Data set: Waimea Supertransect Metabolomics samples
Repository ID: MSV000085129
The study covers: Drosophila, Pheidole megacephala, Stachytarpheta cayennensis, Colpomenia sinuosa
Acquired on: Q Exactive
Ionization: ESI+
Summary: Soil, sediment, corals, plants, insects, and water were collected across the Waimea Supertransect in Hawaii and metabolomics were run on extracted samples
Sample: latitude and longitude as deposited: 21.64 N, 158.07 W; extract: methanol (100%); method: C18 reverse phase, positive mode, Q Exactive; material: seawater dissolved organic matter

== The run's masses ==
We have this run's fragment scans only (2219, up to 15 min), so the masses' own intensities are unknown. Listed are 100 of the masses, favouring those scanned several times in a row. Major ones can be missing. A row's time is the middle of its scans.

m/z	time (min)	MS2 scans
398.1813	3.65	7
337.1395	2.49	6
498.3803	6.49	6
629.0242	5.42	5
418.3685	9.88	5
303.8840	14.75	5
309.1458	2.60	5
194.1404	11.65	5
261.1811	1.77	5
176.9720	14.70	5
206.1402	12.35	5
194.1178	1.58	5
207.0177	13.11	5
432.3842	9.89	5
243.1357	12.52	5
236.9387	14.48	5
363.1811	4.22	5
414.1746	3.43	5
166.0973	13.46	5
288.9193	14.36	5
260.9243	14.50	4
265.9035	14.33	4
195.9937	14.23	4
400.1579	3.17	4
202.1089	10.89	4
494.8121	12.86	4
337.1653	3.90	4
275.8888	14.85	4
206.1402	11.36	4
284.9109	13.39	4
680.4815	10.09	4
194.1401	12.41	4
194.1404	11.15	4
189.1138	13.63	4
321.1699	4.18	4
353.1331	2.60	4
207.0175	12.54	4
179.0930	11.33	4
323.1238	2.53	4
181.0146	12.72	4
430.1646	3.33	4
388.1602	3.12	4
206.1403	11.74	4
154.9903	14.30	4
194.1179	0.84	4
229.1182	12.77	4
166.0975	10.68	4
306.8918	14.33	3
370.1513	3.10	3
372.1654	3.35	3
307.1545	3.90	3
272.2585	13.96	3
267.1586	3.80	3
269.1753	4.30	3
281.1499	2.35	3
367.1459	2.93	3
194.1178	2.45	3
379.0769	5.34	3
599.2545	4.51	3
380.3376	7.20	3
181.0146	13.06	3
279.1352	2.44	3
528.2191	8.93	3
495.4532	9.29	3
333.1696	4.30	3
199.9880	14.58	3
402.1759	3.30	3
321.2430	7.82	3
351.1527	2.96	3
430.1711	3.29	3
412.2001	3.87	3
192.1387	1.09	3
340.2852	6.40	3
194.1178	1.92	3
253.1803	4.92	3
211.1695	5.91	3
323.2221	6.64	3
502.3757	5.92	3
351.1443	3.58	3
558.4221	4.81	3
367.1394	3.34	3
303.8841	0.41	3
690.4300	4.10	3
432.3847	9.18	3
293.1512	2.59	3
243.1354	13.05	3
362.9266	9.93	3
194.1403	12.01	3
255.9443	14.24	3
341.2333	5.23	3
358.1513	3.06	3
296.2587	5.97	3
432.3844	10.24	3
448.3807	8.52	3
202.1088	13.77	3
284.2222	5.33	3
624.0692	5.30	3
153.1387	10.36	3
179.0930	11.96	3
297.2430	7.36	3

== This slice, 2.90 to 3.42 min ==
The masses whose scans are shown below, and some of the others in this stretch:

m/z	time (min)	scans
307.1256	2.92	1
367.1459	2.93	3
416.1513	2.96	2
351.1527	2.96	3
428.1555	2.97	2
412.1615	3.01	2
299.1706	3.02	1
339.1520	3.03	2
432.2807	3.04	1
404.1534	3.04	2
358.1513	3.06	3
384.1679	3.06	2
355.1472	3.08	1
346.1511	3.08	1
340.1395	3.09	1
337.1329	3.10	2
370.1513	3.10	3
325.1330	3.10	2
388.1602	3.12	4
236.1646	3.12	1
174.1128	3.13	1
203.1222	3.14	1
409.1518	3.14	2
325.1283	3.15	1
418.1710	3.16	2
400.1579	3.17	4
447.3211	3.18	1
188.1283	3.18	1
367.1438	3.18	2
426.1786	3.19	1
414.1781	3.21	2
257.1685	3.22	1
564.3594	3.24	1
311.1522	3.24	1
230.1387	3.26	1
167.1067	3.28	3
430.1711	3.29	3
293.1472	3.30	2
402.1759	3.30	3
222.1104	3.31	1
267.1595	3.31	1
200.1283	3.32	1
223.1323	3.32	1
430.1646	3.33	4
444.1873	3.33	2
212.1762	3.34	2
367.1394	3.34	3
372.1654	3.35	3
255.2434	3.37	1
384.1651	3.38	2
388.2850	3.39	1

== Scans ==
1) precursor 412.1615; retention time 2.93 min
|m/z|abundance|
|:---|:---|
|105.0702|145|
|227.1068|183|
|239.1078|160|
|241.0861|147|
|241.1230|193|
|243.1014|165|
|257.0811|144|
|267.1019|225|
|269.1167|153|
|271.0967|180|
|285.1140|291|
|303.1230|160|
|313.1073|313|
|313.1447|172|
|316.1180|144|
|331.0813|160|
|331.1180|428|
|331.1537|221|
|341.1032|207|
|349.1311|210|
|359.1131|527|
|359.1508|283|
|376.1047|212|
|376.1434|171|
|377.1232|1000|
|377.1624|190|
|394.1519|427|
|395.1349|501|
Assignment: Composition C19H26NO9+; not identified further. (p = 1.00).
Peak assignments: 395.1349 C19H23O9+ loss of NH3; 394.1519 C19H24NO8+ loss of H2O; 377.1232 C19H21O8+ loss of H2O + NH3; 359.1131 C19H19O7+ loss of 2 H2O + NH3; 341.1032 C19H17O6+; 331.1180 C18H19O6+; 313.1073 C18H17O5+; 303.1230 C17H19O5+ loss of C2H7NO4; 285.1140 C17H17O4+; 271.0967 C16H15O4+; 267.1019 C17H15O3+; 241.1230 C16H17O2+ loss of C3H9NO7; 239.1078 C16H15O2+; 227.1068 C15H15O2+ loss of C4H11NO7; 105.0702 C8H9+

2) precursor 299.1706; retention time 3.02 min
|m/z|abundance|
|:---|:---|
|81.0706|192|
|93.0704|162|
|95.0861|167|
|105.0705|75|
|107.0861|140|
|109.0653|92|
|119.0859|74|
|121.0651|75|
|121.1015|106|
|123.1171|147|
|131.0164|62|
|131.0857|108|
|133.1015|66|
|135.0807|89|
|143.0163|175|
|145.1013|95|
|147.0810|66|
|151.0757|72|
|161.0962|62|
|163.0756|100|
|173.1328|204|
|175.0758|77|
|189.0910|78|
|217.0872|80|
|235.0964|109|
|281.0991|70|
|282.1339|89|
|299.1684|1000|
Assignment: Low-mass fragments fit 95.0861 C7H11+, 93.0704 C7H9+, 81.0706 C6H9+.

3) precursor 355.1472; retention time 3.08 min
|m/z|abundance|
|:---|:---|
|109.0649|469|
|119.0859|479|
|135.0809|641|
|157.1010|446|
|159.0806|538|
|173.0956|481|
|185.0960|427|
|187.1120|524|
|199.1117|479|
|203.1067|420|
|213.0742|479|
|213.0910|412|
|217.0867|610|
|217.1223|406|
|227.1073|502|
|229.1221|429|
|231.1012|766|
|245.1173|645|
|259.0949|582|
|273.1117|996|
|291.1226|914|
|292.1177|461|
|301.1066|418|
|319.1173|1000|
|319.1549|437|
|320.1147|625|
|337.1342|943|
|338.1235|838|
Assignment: Probably not a sample metabolite as such: calcium adduct ion, CaC13H31O6S+. A better scan would help confirm this. (p = 0.69)

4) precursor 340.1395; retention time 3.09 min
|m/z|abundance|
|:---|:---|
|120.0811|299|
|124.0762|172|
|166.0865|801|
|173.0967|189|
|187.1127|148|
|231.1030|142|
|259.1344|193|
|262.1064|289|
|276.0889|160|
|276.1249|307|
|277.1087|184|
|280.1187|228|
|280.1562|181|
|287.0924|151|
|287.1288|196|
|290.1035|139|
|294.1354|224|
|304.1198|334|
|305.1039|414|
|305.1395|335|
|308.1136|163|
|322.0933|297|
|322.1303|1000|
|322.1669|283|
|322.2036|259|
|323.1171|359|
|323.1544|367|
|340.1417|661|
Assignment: Composition C16H22NO7+; not identified further. (p = 1.00).
Peak assignments: 340.1417 precursor; 322.1303 C16H20NO6+ loss of H2O; 308.1136 C15H18NO6+ loss of CH4O; 305.1039 C16H17O6+ loss of H2O + NH3; 304.1198 C16H18NO5+ loss of 2 H2O; 294.1354 C15H20NO5+ loss of CH2O2; 290.1035 C15H16NO5+; 287.0924 C16H15O5+ loss of 2 H2O + NH3; 280.1187 C14H18NO5+ loss of C2H4O2; 277.1087 C15H17O5+ loss of CH5NO2; 276.1249 C15H18NO4+ loss of CH2O2 + H2O; 276.0889 C14H14NO5+; 231.1030 C14H15O3+ loss of C2H7NO4; 187.1127 C13H15O+ loss of C3H7NO6; 173.0967 C12H13O+ loss of C4H9NO6; 166.0865 C9H12NO2+ loss of C7H10O5; 124.0762 C7H10NO+; 120.0811 C8H10N+

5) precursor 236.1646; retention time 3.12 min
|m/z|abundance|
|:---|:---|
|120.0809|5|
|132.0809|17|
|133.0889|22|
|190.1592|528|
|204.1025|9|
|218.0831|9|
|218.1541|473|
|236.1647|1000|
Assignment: Likely formula C14H21NO2 ([M+H]+, ion C14H22NO2+). (p = 0.99). Class: Pyridines and derivatives.
Peak assignments: 236.1647 precursor; 218.1541 C14H20NO+ loss of H2O; 190.1592 C13H20N+ loss of CH2O2

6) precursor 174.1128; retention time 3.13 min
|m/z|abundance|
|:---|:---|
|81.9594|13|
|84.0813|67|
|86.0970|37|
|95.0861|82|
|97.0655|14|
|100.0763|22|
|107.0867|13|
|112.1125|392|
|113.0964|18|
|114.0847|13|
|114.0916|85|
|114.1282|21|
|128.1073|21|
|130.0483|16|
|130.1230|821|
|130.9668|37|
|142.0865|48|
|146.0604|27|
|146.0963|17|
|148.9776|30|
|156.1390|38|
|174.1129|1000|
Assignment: Composition C8H16NO3+; not identified further. May be an in-source fragment. (p = 1.00).
Peak assignments: 174.1129 precursor; 142.0865 C7H12NO2+ loss of CH4O; 130.1230 C7H16NO+ loss of CO2; 114.0916 C6H12NO+ loss of C2H4O2; 112.1125 C7H14N+ loss of CH2O3; 95.0861 C7H11+ loss of CH5NO3; 86.0970 C5H12N+ loss of C3H4O3; 84.0813 C5H10N+ loss of C3H6O3

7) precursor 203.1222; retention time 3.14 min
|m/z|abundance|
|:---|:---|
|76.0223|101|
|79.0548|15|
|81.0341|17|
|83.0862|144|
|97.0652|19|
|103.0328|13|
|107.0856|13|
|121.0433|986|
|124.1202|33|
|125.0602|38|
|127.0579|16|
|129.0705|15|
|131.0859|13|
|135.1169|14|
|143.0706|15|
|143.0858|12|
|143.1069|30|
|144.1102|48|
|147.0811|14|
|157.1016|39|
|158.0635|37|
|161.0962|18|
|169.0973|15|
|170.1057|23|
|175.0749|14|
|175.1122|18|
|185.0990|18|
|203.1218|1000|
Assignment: Likely formula C9H18N2OS ([M+H]+, ion C9H19N2OS+). (p = 0.83).
Peak assignments: 203.1218 precursor; 121.0433 C3H9N2OS+ loss of C6H10; 83.0862 C6H11+ loss of C3H8N2OS; 76.0223 C2H6NS+ loss of C7H13NO

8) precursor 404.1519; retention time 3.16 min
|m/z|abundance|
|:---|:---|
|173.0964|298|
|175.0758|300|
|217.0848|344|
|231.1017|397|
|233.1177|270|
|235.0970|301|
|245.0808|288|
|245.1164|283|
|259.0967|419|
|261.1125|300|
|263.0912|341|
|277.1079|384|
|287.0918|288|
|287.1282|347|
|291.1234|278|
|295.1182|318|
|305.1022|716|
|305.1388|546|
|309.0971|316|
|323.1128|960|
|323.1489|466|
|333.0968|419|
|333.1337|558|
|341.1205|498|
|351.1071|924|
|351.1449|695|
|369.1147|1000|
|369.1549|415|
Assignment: Likely metal adduct ion. (p = 0.74)

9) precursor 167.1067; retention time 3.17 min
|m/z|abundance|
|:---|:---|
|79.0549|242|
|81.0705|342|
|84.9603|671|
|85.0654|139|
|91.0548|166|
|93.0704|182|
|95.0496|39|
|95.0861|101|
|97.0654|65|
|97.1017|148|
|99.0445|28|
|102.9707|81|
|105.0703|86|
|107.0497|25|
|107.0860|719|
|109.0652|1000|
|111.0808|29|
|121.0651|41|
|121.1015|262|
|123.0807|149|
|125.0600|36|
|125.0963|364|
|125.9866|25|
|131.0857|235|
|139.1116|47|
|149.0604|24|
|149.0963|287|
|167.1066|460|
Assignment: Composition C10H15O2+; not identified further. (p = 1.00).
Peak assignments: 167.1066 precursor; 149.0963 C10H13O+ loss of H2O; 139.1116 C9H15O+ loss of CO; 131.0857 C10H11+ loss of 2 H2O; 125.0963 C8H13O+ loss of C2H2O; 123.0807 C8H11O+ loss of C2H4O; 121.1015 C9H13+ loss of CH2O2; 121.0651 C8H9O+ loss of C2H6O; 109.0652 C7H9O+ loss of C3H6O; 107.0860 C8H11+ loss of C2H4O2; 105.0703 C8H9+ loss of C2H6O2; 97.1017 C7H13+ loss of C3H2O2; 97.0654 C6H9O+ loss of C4H6O; 95.0861 C7H11+ loss of C3H4O2; 93.0704 C7H9+ loss of C3H6O2; 91.0548 C7H7+ loss of C3H8O2; 85.0654 C5H9O+ loss of C5H6O; 81.0705 C6H9+ loss of C4H6O2; 79.0549 C6H7+ loss of C4H8O2

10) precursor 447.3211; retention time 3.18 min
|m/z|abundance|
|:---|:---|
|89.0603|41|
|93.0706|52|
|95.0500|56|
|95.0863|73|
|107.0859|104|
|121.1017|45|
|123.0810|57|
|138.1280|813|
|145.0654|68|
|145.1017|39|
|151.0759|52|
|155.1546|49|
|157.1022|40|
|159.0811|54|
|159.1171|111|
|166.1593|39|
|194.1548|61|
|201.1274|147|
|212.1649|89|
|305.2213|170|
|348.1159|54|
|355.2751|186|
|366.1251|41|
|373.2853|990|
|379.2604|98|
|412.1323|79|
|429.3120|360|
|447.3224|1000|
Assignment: Composition C26H43N2O4+; not identified further. (p = 1.00).
Peak assignments: 447.3224 precursor; 429.3120 C26H41N2O3+ loss of H2O; 379.2604 C21H35N2O4+ loss of C5H8; 373.2853 C23H37N2O2+ loss of C3H6O2; 355.2751 C23H35N2O+ loss of C3H8O3; 212.1649 C12H22NO2+; 201.1274 C14H17O+; 194.1548 C12H20NO+; 159.1171 C12H15+; 159.0811 C11H11O+; 157.1022 C12H13+; 155.1546 C9H19N2+; 151.0759 C9H11O2+; 145.0654 C10H9O+; 138.1280 C9H16N+; 123.0810 C8H11O+; 121.1017 C9H13+; 107.0859 C8H11+; 95.0863 C7H11+; 95.0500 C6H7O+; 93.0706 C7H9+

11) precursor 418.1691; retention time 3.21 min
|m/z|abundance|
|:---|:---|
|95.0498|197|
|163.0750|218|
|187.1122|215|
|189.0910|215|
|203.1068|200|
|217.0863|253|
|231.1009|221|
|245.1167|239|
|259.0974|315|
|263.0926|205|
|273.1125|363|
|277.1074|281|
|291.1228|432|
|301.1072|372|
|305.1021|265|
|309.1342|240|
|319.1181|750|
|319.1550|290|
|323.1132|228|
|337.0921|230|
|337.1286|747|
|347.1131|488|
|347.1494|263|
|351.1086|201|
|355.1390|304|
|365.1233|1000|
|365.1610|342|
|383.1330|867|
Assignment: Likely formula C18H24O10 ([M+NH4]+, ion C18H28NO10+). (p = 0.93).
Peak assignments: 365.1233 C18H21O8+ loss of 2 H2O + NH3; 355.1390 C17H23O8+ loss of CH5NO2; 351.1086 C17H19O8+; 347.1131 C18H19O7+; 337.1286 C17H21O7+; 337.0921 C16H17O8+; 323.1132 C16H19O7+; 319.1181 C17H19O6+; 309.1342 C16H21O6+ loss of C2H7NO4; 305.1021 C16H17O6+; 301.1072 C17H17O5+; 291.1228 C16H19O5+; 277.1074 C15H17O5+; 273.1125 C16H17O4+; 259.0974 C15H15O4+; 217.0863 C13H13O3+; 203.1068 C13H15O2+; 189.0910 C12H13O2+; 187.1122 C13H15O+; 95.0498 C6H7O+

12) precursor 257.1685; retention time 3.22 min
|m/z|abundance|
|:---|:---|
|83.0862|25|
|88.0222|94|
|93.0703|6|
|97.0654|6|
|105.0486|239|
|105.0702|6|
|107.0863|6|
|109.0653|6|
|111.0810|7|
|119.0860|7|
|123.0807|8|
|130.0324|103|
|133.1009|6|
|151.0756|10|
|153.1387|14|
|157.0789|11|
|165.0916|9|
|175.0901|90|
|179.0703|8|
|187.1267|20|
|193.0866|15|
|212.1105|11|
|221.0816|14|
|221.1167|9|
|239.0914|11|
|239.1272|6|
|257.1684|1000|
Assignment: Ranked ion formulas (unconfirmed): C13H25N2OS+ 0.72. Top candidate: [M+H]+ of C13H24N2OS. Under C13H25N2OS+: fragment formulas: 212.1105 C11H18NOS+, 187.1267 C9H19N2S+, 175.0901 C7H15N2OS+, 153.1387 C9H17N2+, 130.0324 C5H8NOS+, 105.0486 C3H9N2S+, 88.0222 C3H6NS+, 83.0862 C6H11+.

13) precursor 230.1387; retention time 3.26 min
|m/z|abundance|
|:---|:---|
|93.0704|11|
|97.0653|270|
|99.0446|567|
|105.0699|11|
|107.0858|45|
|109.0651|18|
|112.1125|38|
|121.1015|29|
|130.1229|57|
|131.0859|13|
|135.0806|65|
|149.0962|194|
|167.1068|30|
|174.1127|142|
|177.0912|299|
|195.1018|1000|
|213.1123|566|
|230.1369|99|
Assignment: Composition C11H20NO4+; not identified further. (p = 1.00). Class: Lactones.
Peak assignments: 213.1123 C11H17O4+ loss of NH3; 195.1018 C11H15O3+ loss of H2O + NH3; 177.0912 C11H13O2+ loss of 2 H2O + NH3; 174.1127 C8H16NO3+ loss of C3H4O; 149.0962 C10H13O+; 135.0806 C9H11O+; 107.0858 C8H11+ loss of C3H9NO4; 99.0446 C5H7O2+ loss of C6H13NO2; 97.0653 C6H9O+ loss of C5H11NO3

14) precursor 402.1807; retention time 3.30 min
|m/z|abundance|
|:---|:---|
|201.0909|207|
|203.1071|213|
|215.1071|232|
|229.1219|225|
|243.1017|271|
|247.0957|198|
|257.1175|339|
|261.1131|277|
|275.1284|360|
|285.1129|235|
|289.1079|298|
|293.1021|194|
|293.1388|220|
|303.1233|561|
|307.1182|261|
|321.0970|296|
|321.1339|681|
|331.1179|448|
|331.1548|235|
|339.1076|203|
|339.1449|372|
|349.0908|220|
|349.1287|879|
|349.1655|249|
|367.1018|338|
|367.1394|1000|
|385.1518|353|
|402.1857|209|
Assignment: Likely metal adduct ion. (p = 0.85)

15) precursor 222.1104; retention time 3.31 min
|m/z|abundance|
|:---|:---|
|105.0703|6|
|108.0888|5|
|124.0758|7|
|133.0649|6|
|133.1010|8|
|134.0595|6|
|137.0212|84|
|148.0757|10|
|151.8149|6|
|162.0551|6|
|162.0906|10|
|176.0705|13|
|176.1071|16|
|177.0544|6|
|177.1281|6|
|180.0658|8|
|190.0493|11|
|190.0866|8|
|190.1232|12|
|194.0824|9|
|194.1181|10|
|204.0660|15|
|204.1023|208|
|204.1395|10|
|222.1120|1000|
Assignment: Composition C10H17NNaO3+; not identified further. Another ion of the same compound would help confirm this.

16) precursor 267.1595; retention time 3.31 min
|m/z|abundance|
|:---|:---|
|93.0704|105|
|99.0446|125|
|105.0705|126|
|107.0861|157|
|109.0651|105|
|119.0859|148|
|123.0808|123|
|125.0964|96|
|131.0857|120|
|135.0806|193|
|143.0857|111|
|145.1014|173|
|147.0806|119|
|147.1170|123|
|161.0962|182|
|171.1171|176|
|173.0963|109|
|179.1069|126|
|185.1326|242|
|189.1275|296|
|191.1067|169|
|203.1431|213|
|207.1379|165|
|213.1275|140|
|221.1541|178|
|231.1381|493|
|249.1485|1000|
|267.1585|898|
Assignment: Losses from the precursor: 2 H2O to 231.1381, CH2O2 to 221.1541, C2H4O2 to 207.1379, CH2O2 + H2O to 203.1431. Low-mass fragments fit 147.1170 C11H15+, 145.1014 C11H13+, 131.0857 C10H11+, 125.0964 C8H13O+, 123.0808 C8H11O+, 119.0859 C9H11+, 109.0651 C7H9O+, 107.0861 C8H11+, 105.0705 C8H9+, 99.0446 C5H7O2+, 93.0704 C7H9+.

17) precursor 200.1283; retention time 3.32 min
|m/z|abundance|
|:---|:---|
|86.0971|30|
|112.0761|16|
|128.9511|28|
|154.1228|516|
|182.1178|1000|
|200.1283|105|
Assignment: Composition C10H18NO3+; not identified further. (p = 1.00).
Peak assignments: 200.1283 precursor; 182.1178 C10H16NO2+ loss of H2O; 154.1228 C9H16NO+ loss of CH2O2

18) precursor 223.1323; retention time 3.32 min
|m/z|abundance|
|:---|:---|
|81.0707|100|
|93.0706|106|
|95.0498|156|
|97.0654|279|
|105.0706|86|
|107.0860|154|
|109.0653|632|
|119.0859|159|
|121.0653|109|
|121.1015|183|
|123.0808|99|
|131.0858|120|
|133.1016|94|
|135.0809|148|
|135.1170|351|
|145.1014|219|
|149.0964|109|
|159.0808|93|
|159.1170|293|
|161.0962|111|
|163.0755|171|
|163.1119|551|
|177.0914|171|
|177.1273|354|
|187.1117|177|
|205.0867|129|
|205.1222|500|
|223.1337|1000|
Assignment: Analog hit: Rupestonic acid | C=C(C(=O)O)C1CCC(C)C2CC(=O)C(C)=C2C1 | [M+H]+ | delta -26.0157 | -C2H2. So [M+H]+ of C13H18O3. The link is tentative.
Peak assignments: 223.1337 precursor; 205.1222 C13H17O2+ loss of H2O; 187.1117 C13H15O+ loss of 2 H2O; 177.1273 C12H17O+ loss of CH2O2; 163.1119 C11H15O+ loss of C2H4O2; 163.0755 C10H11O2+ loss of C3H8O; 161.0962 C11H13O+ loss of C2H6O2; 159.1170 C12H15+ loss of CH2O2 + H2O; 149.0964 C10H13O+ loss of C3H6O2; 145.1014 C11H13+ loss of C2H6O3; 135.1170 C10H15+ loss of C3H4O3; 135.0809 C9H11O+ loss of C4H8O2; 133.1016 C10H13+ loss of C3H6O3; 131.0858 C10H11+ loss of C3H8O3; 123.0808 C8H11O+ loss of C5H8O2; 121.1015 C9H13+ loss of C4H6O3; 121.0653 C8H9O+ loss of C5H10O2; 119.0859 C9H11+ loss of C4H8O3; 109.0653 C7H9O+ loss of C6H10O2; 107.0860 C8H11+ loss of C5H8O3; 105.0706 C8H9+ loss of C5H10O3; 97.0654 C6H9O+ loss of C7H10O2; 95.0498 C6H7O+ loss of C7H12O2; 93.0706 C7H9+ loss of C6H10O3; 81.0707 C6H9+ loss of C7H10O3

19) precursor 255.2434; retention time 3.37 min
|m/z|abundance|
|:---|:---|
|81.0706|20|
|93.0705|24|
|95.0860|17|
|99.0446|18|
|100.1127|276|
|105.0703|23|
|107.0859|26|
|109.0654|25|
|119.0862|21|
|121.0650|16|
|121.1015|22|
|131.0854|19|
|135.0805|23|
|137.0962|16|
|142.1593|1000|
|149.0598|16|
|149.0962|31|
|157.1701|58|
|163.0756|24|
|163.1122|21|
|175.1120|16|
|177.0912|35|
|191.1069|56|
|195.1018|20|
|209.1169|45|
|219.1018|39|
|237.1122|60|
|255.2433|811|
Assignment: Low-mass fragments fit 157.1701 C9H21N2+, 142.1593 C9H20N+, 100.1127 C6H14N+. Ranked ion formulas (unconfirmed): C15H31N2O+ 0.41.

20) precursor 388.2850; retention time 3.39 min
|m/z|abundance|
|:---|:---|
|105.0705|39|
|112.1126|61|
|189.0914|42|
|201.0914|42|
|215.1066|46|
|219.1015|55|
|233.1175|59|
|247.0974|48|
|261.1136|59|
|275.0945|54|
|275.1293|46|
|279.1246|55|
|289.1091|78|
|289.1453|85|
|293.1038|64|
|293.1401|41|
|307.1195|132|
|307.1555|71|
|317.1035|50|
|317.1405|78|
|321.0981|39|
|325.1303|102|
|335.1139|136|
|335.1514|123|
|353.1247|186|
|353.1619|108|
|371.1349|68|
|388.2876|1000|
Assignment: Low-mass fragments fit 112.1126 C7H14N+, 105.0705 C8H9+.

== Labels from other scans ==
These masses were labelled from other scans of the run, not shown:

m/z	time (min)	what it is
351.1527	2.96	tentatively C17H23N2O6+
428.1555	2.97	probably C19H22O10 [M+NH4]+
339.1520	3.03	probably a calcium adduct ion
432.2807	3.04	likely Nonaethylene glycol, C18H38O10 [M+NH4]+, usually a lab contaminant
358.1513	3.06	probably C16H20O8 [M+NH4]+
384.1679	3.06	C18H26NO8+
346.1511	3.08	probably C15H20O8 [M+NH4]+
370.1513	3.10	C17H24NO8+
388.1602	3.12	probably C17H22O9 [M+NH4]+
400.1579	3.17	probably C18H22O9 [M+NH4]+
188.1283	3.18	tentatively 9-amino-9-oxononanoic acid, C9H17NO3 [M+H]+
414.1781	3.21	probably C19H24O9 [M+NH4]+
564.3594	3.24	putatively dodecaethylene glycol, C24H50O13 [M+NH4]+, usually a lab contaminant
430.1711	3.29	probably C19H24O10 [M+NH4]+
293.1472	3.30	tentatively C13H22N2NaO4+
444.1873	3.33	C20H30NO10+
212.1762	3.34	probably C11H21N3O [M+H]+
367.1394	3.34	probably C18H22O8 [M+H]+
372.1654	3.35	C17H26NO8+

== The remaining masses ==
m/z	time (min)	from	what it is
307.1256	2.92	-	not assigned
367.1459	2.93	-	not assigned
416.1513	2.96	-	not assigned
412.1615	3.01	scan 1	C19H26NO9+
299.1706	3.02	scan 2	not assigned
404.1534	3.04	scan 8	probably a metal adduct ion
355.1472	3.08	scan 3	probably a calcium adduct ion
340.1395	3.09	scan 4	C16H22NO7+
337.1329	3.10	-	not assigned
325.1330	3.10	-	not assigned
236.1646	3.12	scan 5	probably C14H21NO2 [M+H]+
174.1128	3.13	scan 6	C8H16NO3+
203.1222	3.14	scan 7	probably C9H18N2OS [M+H]+
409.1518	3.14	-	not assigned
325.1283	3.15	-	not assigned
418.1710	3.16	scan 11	probably C18H24O10 [M+NH4]+
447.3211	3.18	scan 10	C26H43N2O4+
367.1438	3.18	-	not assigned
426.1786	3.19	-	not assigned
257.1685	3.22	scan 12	not assigned
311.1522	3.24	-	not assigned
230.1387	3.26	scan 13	C11H20NO4+
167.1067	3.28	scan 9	C10H15O2+
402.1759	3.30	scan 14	probably a metal adduct ion
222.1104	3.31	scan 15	probably C10H17NNaO3+
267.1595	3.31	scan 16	not assigned
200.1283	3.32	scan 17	C10H18NO3+
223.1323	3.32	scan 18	probably C13H18O3 [M+H]+
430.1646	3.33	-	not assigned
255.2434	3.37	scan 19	not assigned
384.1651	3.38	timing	probably [M+NH4]+ of the molecule that gives 367.1394 (C18H22O8)
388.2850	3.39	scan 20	not assigned

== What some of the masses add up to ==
- At 3.34 min, 2 masses probably come from one molecule, C18H22O8: 367.1394 [M+H]+ and 384.1651 [M+NH4]+.